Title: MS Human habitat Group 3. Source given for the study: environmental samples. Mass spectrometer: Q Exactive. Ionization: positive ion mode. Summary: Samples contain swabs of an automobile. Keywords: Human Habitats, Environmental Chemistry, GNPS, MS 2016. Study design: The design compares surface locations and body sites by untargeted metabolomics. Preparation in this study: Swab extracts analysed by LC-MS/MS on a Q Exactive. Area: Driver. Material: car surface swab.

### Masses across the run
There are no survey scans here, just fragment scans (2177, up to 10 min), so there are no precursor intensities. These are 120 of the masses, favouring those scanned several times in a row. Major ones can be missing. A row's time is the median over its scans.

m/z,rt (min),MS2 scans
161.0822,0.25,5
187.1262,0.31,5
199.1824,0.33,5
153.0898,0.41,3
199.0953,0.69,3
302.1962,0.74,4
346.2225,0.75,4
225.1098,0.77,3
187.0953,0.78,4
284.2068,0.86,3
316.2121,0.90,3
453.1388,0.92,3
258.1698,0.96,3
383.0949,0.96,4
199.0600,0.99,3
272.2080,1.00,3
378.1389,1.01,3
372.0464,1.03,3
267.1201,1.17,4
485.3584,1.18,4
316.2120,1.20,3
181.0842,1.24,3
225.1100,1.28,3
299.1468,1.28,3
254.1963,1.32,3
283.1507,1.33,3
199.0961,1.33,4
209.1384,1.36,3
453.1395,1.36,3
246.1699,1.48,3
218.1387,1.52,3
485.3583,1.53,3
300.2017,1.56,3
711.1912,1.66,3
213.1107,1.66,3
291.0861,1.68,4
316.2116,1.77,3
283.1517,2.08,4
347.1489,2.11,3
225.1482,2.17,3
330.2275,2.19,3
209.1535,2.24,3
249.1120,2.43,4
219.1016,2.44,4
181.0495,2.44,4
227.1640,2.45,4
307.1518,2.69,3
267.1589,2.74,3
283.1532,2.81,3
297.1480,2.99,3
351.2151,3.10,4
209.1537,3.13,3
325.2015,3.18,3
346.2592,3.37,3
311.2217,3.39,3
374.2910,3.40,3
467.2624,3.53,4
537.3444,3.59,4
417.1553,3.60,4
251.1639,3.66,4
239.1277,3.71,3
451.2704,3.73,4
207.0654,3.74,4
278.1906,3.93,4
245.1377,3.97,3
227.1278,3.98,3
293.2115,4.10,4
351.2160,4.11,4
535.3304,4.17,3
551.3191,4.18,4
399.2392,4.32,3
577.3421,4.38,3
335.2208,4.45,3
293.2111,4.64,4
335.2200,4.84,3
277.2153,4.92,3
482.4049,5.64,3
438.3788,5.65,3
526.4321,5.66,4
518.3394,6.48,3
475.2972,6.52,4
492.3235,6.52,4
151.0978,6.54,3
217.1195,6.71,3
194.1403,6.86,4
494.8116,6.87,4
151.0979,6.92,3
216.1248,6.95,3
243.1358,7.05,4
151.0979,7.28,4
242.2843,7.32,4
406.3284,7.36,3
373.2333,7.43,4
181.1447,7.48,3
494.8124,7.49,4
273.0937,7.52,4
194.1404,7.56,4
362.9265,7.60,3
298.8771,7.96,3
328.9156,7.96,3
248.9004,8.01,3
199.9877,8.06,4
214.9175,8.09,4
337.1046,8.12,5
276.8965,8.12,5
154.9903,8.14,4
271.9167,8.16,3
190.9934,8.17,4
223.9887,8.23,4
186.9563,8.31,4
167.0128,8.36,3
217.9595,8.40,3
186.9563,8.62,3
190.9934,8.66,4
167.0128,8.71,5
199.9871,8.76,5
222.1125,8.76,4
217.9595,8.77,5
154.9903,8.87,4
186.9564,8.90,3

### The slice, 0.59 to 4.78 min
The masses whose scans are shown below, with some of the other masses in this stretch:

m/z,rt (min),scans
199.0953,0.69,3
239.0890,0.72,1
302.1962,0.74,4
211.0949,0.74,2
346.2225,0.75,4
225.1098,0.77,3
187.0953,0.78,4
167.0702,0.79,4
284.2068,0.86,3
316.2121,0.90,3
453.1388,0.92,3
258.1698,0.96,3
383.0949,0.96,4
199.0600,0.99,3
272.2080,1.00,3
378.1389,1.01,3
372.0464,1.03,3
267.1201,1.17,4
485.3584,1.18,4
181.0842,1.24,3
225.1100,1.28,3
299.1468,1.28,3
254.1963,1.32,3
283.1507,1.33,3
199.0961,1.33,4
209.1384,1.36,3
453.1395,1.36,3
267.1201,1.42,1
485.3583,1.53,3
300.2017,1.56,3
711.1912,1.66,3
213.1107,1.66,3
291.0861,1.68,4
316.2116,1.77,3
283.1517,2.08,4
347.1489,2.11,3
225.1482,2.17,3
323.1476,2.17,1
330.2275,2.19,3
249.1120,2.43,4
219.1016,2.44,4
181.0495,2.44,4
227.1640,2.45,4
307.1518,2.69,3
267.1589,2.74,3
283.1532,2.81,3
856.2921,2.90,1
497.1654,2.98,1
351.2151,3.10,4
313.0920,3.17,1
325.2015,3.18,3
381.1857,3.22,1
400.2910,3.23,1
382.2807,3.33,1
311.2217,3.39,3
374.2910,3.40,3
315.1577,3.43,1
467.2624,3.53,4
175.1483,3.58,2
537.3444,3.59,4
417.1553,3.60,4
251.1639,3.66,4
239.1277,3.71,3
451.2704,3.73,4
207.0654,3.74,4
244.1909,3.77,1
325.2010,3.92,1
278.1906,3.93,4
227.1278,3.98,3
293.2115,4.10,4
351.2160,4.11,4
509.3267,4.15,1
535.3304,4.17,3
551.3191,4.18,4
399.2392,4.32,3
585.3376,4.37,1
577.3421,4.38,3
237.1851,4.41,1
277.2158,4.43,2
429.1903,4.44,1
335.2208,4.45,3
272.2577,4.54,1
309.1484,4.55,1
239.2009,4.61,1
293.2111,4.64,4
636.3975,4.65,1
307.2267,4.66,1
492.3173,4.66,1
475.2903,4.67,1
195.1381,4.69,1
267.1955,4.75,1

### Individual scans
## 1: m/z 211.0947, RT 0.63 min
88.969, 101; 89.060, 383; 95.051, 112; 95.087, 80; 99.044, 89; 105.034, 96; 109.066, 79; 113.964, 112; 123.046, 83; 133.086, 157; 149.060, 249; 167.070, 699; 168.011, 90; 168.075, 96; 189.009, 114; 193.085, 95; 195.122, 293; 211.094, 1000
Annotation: Ion formula probably C9H16NaO4+. A better scan would help confirm this.

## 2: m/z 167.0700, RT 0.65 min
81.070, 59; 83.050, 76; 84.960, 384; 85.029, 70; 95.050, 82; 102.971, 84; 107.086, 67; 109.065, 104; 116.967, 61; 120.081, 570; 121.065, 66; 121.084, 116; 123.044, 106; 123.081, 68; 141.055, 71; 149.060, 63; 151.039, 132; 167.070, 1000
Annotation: Neutral losses: H2O to 149.060, CH2O2 to 121.065, C3H2O3 to 81.070. Low-mass fragments fit 123.044 C7H7O2+, 121.065 C8H9O+, 109.065 C7H9O+, 107.086 C8H11+, 95.050 C6H7O+, 85.029 C4H5O2+, 83.050 C5H7O+, 81.070 C6H9+.

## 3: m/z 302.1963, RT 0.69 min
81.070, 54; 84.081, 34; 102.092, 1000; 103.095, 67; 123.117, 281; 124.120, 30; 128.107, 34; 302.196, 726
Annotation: Tentatively CC1(C)CC(OC(=O)CCC(=O)O)CC(C)(C)N1CCO (C15H27NO5, [M+H]+).
Peak assignments:
  302.196 precursor
  123.117 C9H15+
  102.092 C5H12NO+
  81.070 C6H9+
Possible structures for C15H27NO5 [M+H]+ (probability):
  CC1(C)CC(OC(=O)CCC(=O)O)CC(C)(C)N1CCO (66%)
  CC1(C)CC(O)CC(C)(C)N1CCOC(=O)CCC(=O)O (5%)
  CCON1C(C)(C)CC(OC(=O)CCC(=O)O)CC1(C)C (4%)
  CC(O)N1C(C)(C)CC(OC(=O)CCC(=O)O)CC1(C)C (3%)
  other (22%)

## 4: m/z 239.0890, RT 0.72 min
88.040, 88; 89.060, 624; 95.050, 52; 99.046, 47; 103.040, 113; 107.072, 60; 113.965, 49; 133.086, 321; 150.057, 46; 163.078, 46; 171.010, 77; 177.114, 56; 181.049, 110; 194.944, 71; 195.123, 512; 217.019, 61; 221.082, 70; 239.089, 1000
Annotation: Ion formula probably C10H16NaO5+. Another ion of the same compound would help confirm this.
Peak assignments:
  239.089 precursor
  133.086 C6H13O3+
  103.040 C4H7O3+
  89.060 C4H9O2+

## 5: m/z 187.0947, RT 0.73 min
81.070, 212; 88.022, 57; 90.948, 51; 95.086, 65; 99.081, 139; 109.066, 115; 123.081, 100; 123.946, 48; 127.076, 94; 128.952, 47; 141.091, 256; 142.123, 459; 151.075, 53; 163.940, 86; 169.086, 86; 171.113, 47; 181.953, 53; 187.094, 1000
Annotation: Low-mass fragments fit 127.076 C7H11O2+.

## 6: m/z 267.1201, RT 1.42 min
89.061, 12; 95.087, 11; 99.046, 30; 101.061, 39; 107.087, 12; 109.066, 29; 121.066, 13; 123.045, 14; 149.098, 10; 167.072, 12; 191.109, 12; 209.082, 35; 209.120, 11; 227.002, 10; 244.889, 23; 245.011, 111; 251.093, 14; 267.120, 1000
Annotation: Ion formula probably C12H20NaO5+. A better scan would help confirm this.

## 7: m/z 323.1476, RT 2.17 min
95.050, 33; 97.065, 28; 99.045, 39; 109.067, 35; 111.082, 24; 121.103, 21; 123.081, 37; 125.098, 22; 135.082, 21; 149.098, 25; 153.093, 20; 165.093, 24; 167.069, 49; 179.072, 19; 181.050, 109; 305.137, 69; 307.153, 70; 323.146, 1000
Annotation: Ion formula probably C15H24NaO6+. A better scan would help confirm this.

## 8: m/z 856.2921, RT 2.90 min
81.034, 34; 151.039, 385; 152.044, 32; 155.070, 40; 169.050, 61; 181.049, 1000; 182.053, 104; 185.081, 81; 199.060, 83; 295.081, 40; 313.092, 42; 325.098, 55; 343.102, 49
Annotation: Ion C38H50NO21+, likely [M+NH4]+ of C38H46O21; structure open. Class: Tannins.
Peak assignments:
  343.102 C15H19O9+
  313.092 C14H17O8+
  199.060 C9H11O5+
  185.081 C9H13O4+
  181.049 C9H9O4+
  169.050 C8H9O4+
  151.039 C8H7O3+
Possible structures for C38H46O21 [M+NH4]+ (probability):
  COc1cc(C(=O)OCC2OC(Oc3cc(OC)c(OC)c(OC)c3)C(O)C(O)C2O)ccc1OC1OC(COC(=O)c2cc(OC)c(O)c(OC)c2)C(O)C(O)C1O (in silico) (11%)
  other (89%)

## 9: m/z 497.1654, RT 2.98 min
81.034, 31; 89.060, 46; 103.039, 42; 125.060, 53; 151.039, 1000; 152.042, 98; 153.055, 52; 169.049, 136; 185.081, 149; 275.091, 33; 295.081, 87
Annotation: The ion is C23H29O12+. Class: Tannins.
Peak assignments:
  295.081 C14H15O7+
  185.081 C9H13O4+
  169.049 C8H9O4+
  153.055 C8H9O3+
  151.039 C8H7O3+
  125.060 C7H9O2+
  103.039 C4H7O3+
  89.060 C4H9O2+

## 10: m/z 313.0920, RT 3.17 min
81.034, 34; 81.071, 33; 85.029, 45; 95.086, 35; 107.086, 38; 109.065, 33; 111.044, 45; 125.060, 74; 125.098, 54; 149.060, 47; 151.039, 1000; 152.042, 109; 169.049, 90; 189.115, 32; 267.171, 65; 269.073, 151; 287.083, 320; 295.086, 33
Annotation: The ion is C14H17O8+.
Peak assignments:
  169.049 C8H9O4+
  151.039 C8H7O3+
  149.060 C9H9O2+
  125.060 C7H9O2+
  111.044 C6H7O2+
  85.029 C4H5O2+

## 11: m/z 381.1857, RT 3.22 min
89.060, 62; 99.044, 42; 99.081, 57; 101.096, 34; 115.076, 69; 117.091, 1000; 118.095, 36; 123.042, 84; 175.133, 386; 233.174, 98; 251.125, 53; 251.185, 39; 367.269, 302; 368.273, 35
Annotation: Low-mass fragments fit 117.091 C6H13O2+, 115.076 C6H11O2+, 99.081 C6H11O+, 89.060 C4H9O2+.

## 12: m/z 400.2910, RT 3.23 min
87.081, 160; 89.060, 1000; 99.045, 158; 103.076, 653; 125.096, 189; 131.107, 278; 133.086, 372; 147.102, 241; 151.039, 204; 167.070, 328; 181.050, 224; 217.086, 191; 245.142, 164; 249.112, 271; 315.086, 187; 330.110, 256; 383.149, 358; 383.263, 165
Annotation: Ion C18H42NO8+, likely [M+NH4]+ of C18H38O8; structure open. Class: Organooxygen compounds.
Peak assignments:
  383.263 C18H39O8+ (NH3 lost)
  167.070 C9H11O3+
  151.039 C8H7O3+
  147.102 C7H15O3+
  133.086 C6H13O3+
  131.107 C7H15O2+
  103.076 C5H11O2+
  99.045 C5H7O2+
  89.060 C4H9O2+
  87.081 C5H11O+

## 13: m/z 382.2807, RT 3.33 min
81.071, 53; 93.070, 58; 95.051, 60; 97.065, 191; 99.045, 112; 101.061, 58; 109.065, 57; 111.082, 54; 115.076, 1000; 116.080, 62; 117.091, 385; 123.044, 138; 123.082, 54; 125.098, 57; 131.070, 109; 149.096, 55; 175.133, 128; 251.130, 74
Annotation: Ion C18H40NO7+, likely [M+NH4]+ of C18H36O7; structure open.
Peak assignments:
  175.133 C9H19O3+
  149.096 C10H13O+
  131.070 C6H11O3+
  123.044 C7H7O2+
  117.091 C6H13O2+
  115.076 C6H11O2+
  109.065 C7H9O+
  99.045 C5H7O2+
  97.065 C6H9O+
  93.070 C7H9+
  81.071 C6H9+

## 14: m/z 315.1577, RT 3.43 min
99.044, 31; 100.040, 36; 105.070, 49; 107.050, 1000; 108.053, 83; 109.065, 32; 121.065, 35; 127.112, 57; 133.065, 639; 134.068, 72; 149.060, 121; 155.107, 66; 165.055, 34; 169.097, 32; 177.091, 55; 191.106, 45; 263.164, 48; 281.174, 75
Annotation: C19H22O4, [M+H]+: Platyphyllonol or an isomer (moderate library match). O=C(CCc1ccc(O)cc1)CC(O)CCc1ccc(O)cc1. Class: Diarylheptanoids.
Peak assignments:
  133.065 C9H9O+
  121.065 C8H9O+
  107.050 C7H7O+
  105.070 C8H9+

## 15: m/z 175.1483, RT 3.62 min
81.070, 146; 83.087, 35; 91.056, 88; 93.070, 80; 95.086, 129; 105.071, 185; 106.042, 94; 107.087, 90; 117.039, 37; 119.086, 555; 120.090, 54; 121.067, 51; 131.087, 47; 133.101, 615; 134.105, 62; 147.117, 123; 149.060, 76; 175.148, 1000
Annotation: The ion is C13H19+. A better scan would help confirm this.
Peak assignments:
  175.148 precursor
  147.117 C11H15+ (C2H4 lost)
  133.101 C10H13+ (C3H6 lost)
  119.086 C9H11+ (C4H8 lost)
  95.086 C7H11+ (C6H8 lost)
  93.070 C7H9+ (C6H10 lost)
  81.070 C6H9+ (C7H10 lost)

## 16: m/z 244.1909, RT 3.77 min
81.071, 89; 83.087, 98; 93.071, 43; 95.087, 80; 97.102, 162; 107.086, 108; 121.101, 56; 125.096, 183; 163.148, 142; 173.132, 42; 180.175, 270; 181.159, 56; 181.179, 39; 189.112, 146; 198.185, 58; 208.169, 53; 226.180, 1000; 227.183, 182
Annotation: C13H25NO3, [M+H]+: N-Undecanoylglycine or an isomer (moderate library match). CCCCCCCCCCC(=O)NCC(=O)O Chain isomers are possible. Belongs to Organic acids and derivatives / Carboxylic acids and derivatives.
Peak assignments:
  226.180 C13H24NO2+ (H2O lost)
  198.185 C12H24NO+ (CH2O2 lost)
  181.159 C12H21O+ (CH5NO2 lost)
  180.175 C12H22N+ (CH2O2 + H2O lost)
  173.132 C13H17+
  163.148 C12H19+
  121.101 C9H13+
  107.086 C8H11+
  97.102 C7H13+

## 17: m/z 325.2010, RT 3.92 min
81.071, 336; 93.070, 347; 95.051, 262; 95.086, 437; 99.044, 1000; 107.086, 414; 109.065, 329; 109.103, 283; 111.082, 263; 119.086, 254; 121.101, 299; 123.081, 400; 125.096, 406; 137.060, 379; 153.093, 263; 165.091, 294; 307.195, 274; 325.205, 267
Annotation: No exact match. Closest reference: FA 18:3;O2 ([M+H-H2O]+ 293.2111), shifted by +31.9898 (+O2). That gives C18H29O5+. The scaffold is a hypothesis.
Peak assignments:
  325.205 precursor
  165.091 C10H13O2+
  137.060 C8H9O2+
  121.101 C9H13+
  119.086 C9H11+
  109.065 C7H9O+
  107.086 C8H11+
  99.044 C5H7O2+
  95.086 C7H11+
  93.070 C7H9+

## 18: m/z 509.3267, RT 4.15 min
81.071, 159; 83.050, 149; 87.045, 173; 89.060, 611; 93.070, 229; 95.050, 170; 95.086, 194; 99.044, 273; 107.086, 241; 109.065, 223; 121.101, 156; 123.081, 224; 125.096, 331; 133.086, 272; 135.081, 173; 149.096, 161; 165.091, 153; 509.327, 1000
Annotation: Low-mass fragments fit 149.096 C10H13O+, 121.101 C9H13+, 109.065 C7H9O+, 107.086 C8H11+, 99.044 C5H7O2+, 95.086 C7H11+, 95.050 C6H7O+, 93.070 C7H9+, 89.060 C4H9O2+, 87.045 C4H7O2+, 83.050 C5H7O+, 81.071 C6H9+. Often a marker: 89.060 (polyethylene glycol unit); isomers are possible.

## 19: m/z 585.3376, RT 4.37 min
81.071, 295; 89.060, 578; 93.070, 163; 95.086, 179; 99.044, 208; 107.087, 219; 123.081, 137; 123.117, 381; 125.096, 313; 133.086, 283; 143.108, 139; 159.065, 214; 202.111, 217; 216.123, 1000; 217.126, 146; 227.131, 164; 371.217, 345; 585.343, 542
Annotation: Low-mass fragments fit 133.086 C6H13O3+, 123.117 C9H15+, 99.044 C5H7O2+, 95.086 C7H11+, 93.070 C7H9+, 89.060 C4H9O2+, 81.071 C6H9+. Often a marker: 133.086 (polyethylene glycol unit), 89.060 (polyethylene glycol unit); isomers are possible. Formula candidates: C29H49N2O10+, score 0.32.

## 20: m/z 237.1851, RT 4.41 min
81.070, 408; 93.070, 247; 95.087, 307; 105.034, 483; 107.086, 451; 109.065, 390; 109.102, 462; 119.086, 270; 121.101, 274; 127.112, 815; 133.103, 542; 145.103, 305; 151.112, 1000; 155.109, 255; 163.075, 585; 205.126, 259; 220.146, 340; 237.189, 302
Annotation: Ion C15H25O2+, likely [M+H]+ of C15H24O2; structure open.
Peak assignments:
  151.112 C10H15O+ (C5H10O lost)
  127.112 C8H15O+
  121.101 C9H13+
  119.086 C9H11+
  109.102 C8H13+
  109.065 C7H9O+
  107.086 C8H11+
  105.034 C7H5O+
  93.070 C7H9+
  81.070 C6H9+

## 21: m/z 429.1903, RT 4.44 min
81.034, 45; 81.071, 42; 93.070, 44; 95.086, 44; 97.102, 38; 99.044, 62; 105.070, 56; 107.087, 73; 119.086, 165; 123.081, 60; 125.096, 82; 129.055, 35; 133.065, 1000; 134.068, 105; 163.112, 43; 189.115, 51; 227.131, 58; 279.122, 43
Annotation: The ion is C24H29O7+.
Peak assignments:
  279.122 C15H19O5+
  163.112 C11H15O+
  133.065 C9H9O+
  119.086 C9H11+
  105.070 C8H9+
  99.044 C5H7O2+
  95.086 C7H11+
  93.070 C7H9+
  81.071 C6H9+
  81.034 C5H5O+

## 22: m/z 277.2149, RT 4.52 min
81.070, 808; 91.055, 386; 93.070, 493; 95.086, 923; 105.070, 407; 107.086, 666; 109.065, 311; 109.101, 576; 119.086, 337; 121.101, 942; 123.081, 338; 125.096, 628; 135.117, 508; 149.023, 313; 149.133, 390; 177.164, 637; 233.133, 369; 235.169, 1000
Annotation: The ion is C18H29O2+.
Peak assignments:
  235.169 C15H23O2+ (C3H6 lost)
  177.164 C13H21+
  149.133 C11H17+
  135.117 C10H15+
  121.101 C9H13+
  119.086 C9H11+
  109.101 C8H13+
  109.065 C7H9O+
  107.086 C8H11+
  105.070 C8H9+
  95.086 C7H11+
  93.070 C7H9+
  91.055 C7H7+
  81.070 C6H9+

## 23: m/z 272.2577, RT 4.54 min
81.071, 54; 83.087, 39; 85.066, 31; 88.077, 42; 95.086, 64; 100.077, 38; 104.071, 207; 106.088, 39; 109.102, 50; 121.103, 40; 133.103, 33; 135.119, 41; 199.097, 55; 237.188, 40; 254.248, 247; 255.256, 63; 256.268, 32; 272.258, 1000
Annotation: The ion is C16H34NO2+.
Peak assignments:
  272.258 precursor
  254.248 C16H32NO+ (H2O lost)
  109.102 C8H13+
  104.071 C4H10NO2+
  95.086 C7H11+
  81.071 C6H9+

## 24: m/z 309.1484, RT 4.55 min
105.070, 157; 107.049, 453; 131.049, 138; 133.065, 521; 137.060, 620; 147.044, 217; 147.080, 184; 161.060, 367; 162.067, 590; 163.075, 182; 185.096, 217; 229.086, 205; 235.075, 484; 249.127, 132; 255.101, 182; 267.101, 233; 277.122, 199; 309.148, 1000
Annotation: The ion is C20H21O3+.
Peak assignments:
  309.148 precursor
  277.122 C19H17O2+ (CH4O lost)
  267.101 C17H15O3+ (C3H6 lost)
  255.101 C16H15O3+ (C4H6 lost)
  249.127 C18H17O+ (C2H4O2 lost)
  235.075 C16H11O2+ (C4H10O lost)
  229.086 C14H13O3+ (C6H8 lost)
  185.096 C13H13O+
  163.075 C10H11O2+
  162.067 C10H10O2+•
  161.060 C10H9O2+
  147.080 C10H11O+
  147.044 C9H7O2+
  137.060 C8H9O2+
  133.065 C9H9O+
  131.049 C9H7O+
  107.049 C7H7O+
  105.070 C8H9+

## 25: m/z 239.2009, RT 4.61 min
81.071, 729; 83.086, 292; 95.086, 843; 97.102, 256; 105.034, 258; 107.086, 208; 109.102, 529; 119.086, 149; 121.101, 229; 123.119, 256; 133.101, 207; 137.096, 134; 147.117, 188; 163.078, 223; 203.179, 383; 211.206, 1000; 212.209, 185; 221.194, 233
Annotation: The ion is C15H27O2+.
Peak assignments:
  211.206 C14H27O+ (CO lost)
  203.179 C15H23+ (2 H2O lost)
  137.096 C9H13O+
  121.101 C9H13+
  119.086 C9H11+
  109.102 C8H13+
  107.086 C8H11+
  97.102 C7H13+
  95.086 C7H11+
  83.086 C6H11+
  81.071 C6H9+

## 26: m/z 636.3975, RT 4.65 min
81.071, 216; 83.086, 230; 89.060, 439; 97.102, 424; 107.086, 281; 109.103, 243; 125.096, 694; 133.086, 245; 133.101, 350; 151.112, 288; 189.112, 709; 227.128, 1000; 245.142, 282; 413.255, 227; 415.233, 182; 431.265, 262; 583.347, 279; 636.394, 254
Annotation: The ion is C31H58NO12+.
Peak assignments:
  636.394 precursor
  583.347 C31H51O10+ (2 H2O + NH3 lost)
  431.265 C22H39O8+
  415.233 C21H35O8+
  413.255 C22H37O7+
  245.142 C15H19NO2+•
  227.128 C12H19O4+
  189.112 C9H17O4+
  151.112 C10H15O+
  133.101 C10H13+
  133.086 C6H13O3+
  107.086 C8H11+
  97.102 C7H13+
  89.060 C4H9O2+
  83.086 C6H11+
  81.071 C6H9+

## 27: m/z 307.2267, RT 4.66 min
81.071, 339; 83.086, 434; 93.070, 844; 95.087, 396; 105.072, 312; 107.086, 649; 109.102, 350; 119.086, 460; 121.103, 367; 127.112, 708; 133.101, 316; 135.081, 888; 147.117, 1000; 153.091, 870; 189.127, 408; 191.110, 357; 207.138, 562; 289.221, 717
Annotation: Ion C19H31O3+, likely [M+H]+ of C19H30O3; structure open.
Peak assignments:
  207.138 C13H19O2+
  189.127 C13H17O+
  153.091 C9H13O2+
  147.117 C11H15+
  133.101 C10H13+
  127.112 C8H15O+
  119.086 C9H11+
  109.102 C8H13+
  107.086 C8H11+
  93.070 C7H9+
  83.086 C6H11+

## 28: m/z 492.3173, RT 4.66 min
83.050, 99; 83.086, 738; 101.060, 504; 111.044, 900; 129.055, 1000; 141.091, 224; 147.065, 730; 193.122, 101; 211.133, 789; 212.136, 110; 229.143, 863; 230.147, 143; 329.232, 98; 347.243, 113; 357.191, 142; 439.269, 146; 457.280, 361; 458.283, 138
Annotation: Ion C24H46NO9+, likely [M+NH4]+ of C24H42O9; structure open.
Peak assignments:
  457.280 C24H41O8+ (H2O + NH3 lost)
  439.269 C24H39O7+ (2 H2O + NH3 lost)
  347.243 C18H35O6+
  329.232 C18H33O5+
  229.143 C12H21O4+
  211.133 C12H19O3+
  193.122 C12H17O2+
  147.065 C6H11O4+
  141.091 C8H13O2+
  129.055 C6H9O3+
  111.044 C6H7O2+
  101.060 C5H9O2+
  83.086 C6H11+
  83.050 C5H7O+
Possible structures for C24H42O9 [M+NH4]+ (probability):
  O=C(O)CCCCC(=O)OCCCCCCOC(=O)CCCCC(=O)OCCCCCCO (in silico) (15%)
  other (85%)

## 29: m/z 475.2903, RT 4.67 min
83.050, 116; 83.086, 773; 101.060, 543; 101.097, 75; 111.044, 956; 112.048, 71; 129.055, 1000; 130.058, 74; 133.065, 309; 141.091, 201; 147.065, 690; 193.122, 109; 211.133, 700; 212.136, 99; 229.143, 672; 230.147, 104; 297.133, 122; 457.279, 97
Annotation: Comes out with scan 28, and together they fit one molecule, C24H42O9, as [M+NH4]+ there and [M+H]+ here. That would make the ion C24H43O9+.
Peak assignments:
  457.279 C24H41O8+ (H2O lost)
  229.143 C12H21O4+
  211.133 C12H19O3+
  193.122 C12H17O2+
  147.065 C6H11O4+
  141.091 C8H13O2+
  133.065 C9H9O+
  129.055 C6H9O3+
  111.044 C6H7O2+
  101.097 C6H13O+
  101.060 C5H9O2+
  83.086 C6H11+
  83.050 C5H7O+
Possible structures for C24H42O9 [M+H]+ (probability):
  O=C(O)CCCCC(=O)OCCCCCCOC(=O)CCCCC(=O)OCCCCCCO (in silico) (12%)
  other (88%)

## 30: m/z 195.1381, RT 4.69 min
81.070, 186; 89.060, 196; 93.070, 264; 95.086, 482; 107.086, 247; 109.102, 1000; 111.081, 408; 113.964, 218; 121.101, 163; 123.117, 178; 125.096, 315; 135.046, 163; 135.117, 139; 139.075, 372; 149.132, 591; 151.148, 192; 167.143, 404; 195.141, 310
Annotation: Ion C12H19O2+, likely [M+H]+ of C12H18O2; structure open.
Peak assignments:
  167.143 C11H19O+ (CO lost)
  151.148 C11H19+ (CO2 lost)
  149.132 C11H17+ (CH2O2 lost)
  139.075 C8H11O2+ (C4H8 lost)
  135.117 C10H15+ (C2H4O2 lost)
  123.117 C9H15+ (C3H4O2 lost)
  121.101 C9H13+ (C3H6O2 lost)
  111.081 C7H11O+ (C5H8O lost)
  109.102 C8H13+ (C4H6O2 lost)
  107.086 C8H11+ (C4H8O2 lost)
  95.086 C7H11+
  93.070 C7H9+
  81.070 C6H9+

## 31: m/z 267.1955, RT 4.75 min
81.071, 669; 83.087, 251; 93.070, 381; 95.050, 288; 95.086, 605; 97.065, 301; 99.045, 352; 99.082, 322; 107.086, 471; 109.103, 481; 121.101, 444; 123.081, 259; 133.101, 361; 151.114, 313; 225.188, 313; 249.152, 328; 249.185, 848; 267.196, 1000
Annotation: Ion C16H27O3+, likely [M+H]+ of C16H26O3; structure open.

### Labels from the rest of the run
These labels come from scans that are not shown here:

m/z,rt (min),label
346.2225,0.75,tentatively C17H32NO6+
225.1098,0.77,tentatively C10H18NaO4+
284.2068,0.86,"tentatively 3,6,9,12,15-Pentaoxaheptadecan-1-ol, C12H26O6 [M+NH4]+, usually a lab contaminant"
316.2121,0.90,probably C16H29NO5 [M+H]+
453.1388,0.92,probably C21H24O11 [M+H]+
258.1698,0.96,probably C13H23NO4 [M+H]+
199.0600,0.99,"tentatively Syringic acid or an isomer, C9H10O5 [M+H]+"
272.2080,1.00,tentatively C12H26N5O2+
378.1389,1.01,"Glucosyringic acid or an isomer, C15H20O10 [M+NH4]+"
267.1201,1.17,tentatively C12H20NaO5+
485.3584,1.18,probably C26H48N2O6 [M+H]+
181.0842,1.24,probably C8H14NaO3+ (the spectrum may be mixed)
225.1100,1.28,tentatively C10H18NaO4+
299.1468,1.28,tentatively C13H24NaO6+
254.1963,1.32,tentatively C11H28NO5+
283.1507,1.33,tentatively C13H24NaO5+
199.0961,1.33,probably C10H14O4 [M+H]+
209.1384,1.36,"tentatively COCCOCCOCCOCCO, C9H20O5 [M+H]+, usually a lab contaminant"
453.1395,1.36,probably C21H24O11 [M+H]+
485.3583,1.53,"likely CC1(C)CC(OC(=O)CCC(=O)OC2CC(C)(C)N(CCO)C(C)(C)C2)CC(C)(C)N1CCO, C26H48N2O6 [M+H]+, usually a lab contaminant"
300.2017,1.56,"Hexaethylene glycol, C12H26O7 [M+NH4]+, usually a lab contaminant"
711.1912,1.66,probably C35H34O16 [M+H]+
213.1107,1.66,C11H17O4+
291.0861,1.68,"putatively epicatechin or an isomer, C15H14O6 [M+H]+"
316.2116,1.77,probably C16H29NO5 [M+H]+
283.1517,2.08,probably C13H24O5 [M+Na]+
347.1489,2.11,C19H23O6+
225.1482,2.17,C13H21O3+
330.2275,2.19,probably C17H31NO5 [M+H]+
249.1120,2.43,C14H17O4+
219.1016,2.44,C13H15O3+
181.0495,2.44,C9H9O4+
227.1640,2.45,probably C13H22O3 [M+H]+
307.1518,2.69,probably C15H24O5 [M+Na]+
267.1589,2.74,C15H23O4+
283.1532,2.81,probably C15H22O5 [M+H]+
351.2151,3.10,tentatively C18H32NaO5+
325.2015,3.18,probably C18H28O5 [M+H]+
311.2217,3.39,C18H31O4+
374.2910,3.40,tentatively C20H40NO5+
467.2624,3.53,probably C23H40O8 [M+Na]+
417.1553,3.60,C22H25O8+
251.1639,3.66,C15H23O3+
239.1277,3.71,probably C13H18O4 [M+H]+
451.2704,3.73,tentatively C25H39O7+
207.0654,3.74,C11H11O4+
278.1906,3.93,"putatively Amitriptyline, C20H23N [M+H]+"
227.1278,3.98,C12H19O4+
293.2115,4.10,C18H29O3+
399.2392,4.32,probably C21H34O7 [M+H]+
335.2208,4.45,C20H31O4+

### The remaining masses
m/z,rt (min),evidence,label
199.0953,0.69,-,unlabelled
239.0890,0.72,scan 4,tentatively C10H16NaO5+
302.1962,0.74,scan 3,"tentatively CC1(C)CC(OC(=O)CCC(=O)O)CC(C)(C)N1CCO, C15H27NO5 [M+H]+, usually a lab contaminant"
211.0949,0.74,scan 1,tentatively C9H16NaO4+
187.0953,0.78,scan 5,unlabelled
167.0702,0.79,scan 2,unlabelled
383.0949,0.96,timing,probably [M+Na]+ of the molecule that gives 378.1389 (Glucosyringic acid or an isomer)
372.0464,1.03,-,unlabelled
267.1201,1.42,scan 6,tentatively C12H20NaO5+
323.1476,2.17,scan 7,tentatively C15H24NaO6+
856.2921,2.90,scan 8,probably C38H46O21 [M+NH4]+
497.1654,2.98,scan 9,C23H29O12+
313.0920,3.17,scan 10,C14H17O8+
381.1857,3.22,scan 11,unlabelled
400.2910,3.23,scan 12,"probably C18H38O8 [M+NH4]+, in a PEG-type series, so probably a contaminant"
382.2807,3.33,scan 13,probably C18H36O7 [M+NH4]+
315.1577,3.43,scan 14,"tentatively Platyphyllonol or an isomer, C19H22O4 [M+H]+"
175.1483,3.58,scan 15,probably C13H19+
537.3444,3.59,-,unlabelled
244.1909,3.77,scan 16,"tentatively N-Undecanoylglycine or an isomer, C13H25NO3 [M+H]+"
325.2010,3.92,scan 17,C18H29O5+
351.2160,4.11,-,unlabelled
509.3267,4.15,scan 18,unlabelled
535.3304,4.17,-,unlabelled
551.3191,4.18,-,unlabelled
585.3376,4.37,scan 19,unlabelled
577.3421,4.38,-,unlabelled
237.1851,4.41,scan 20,probably C15H24O2 [M+H]+
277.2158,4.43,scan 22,C18H29O2+
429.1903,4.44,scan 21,C24H29O7+
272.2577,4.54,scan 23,C16H34NO2+
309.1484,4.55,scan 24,C20H21O3+
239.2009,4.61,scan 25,C15H27O2+
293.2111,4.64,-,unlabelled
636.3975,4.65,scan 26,C31H58NO12+
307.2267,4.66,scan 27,probably C19H30O3 [M+H]+
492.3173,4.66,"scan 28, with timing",probably [M+NH4]+ of the molecule that gives 475.2903 (C24H42O9)
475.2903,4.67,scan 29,probably C24H42O9 [M+H]+
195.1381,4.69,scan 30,probably C12H18O2 [M+H]+
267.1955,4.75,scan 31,probably C16H26O3 [M+H]+

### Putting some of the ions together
- At 1.01 min, 2 masses probably come from one molecule, Glucosyringic acid or an isomer (C15H20O10): 378.1389 [M+NH4]+ and 383.0949 [M+Na]+.
- At 4.67 min, 2 masses probably come from one molecule, C24H42O9: 475.2903 [M+H]+ and 492.3173 [M+NH4]+.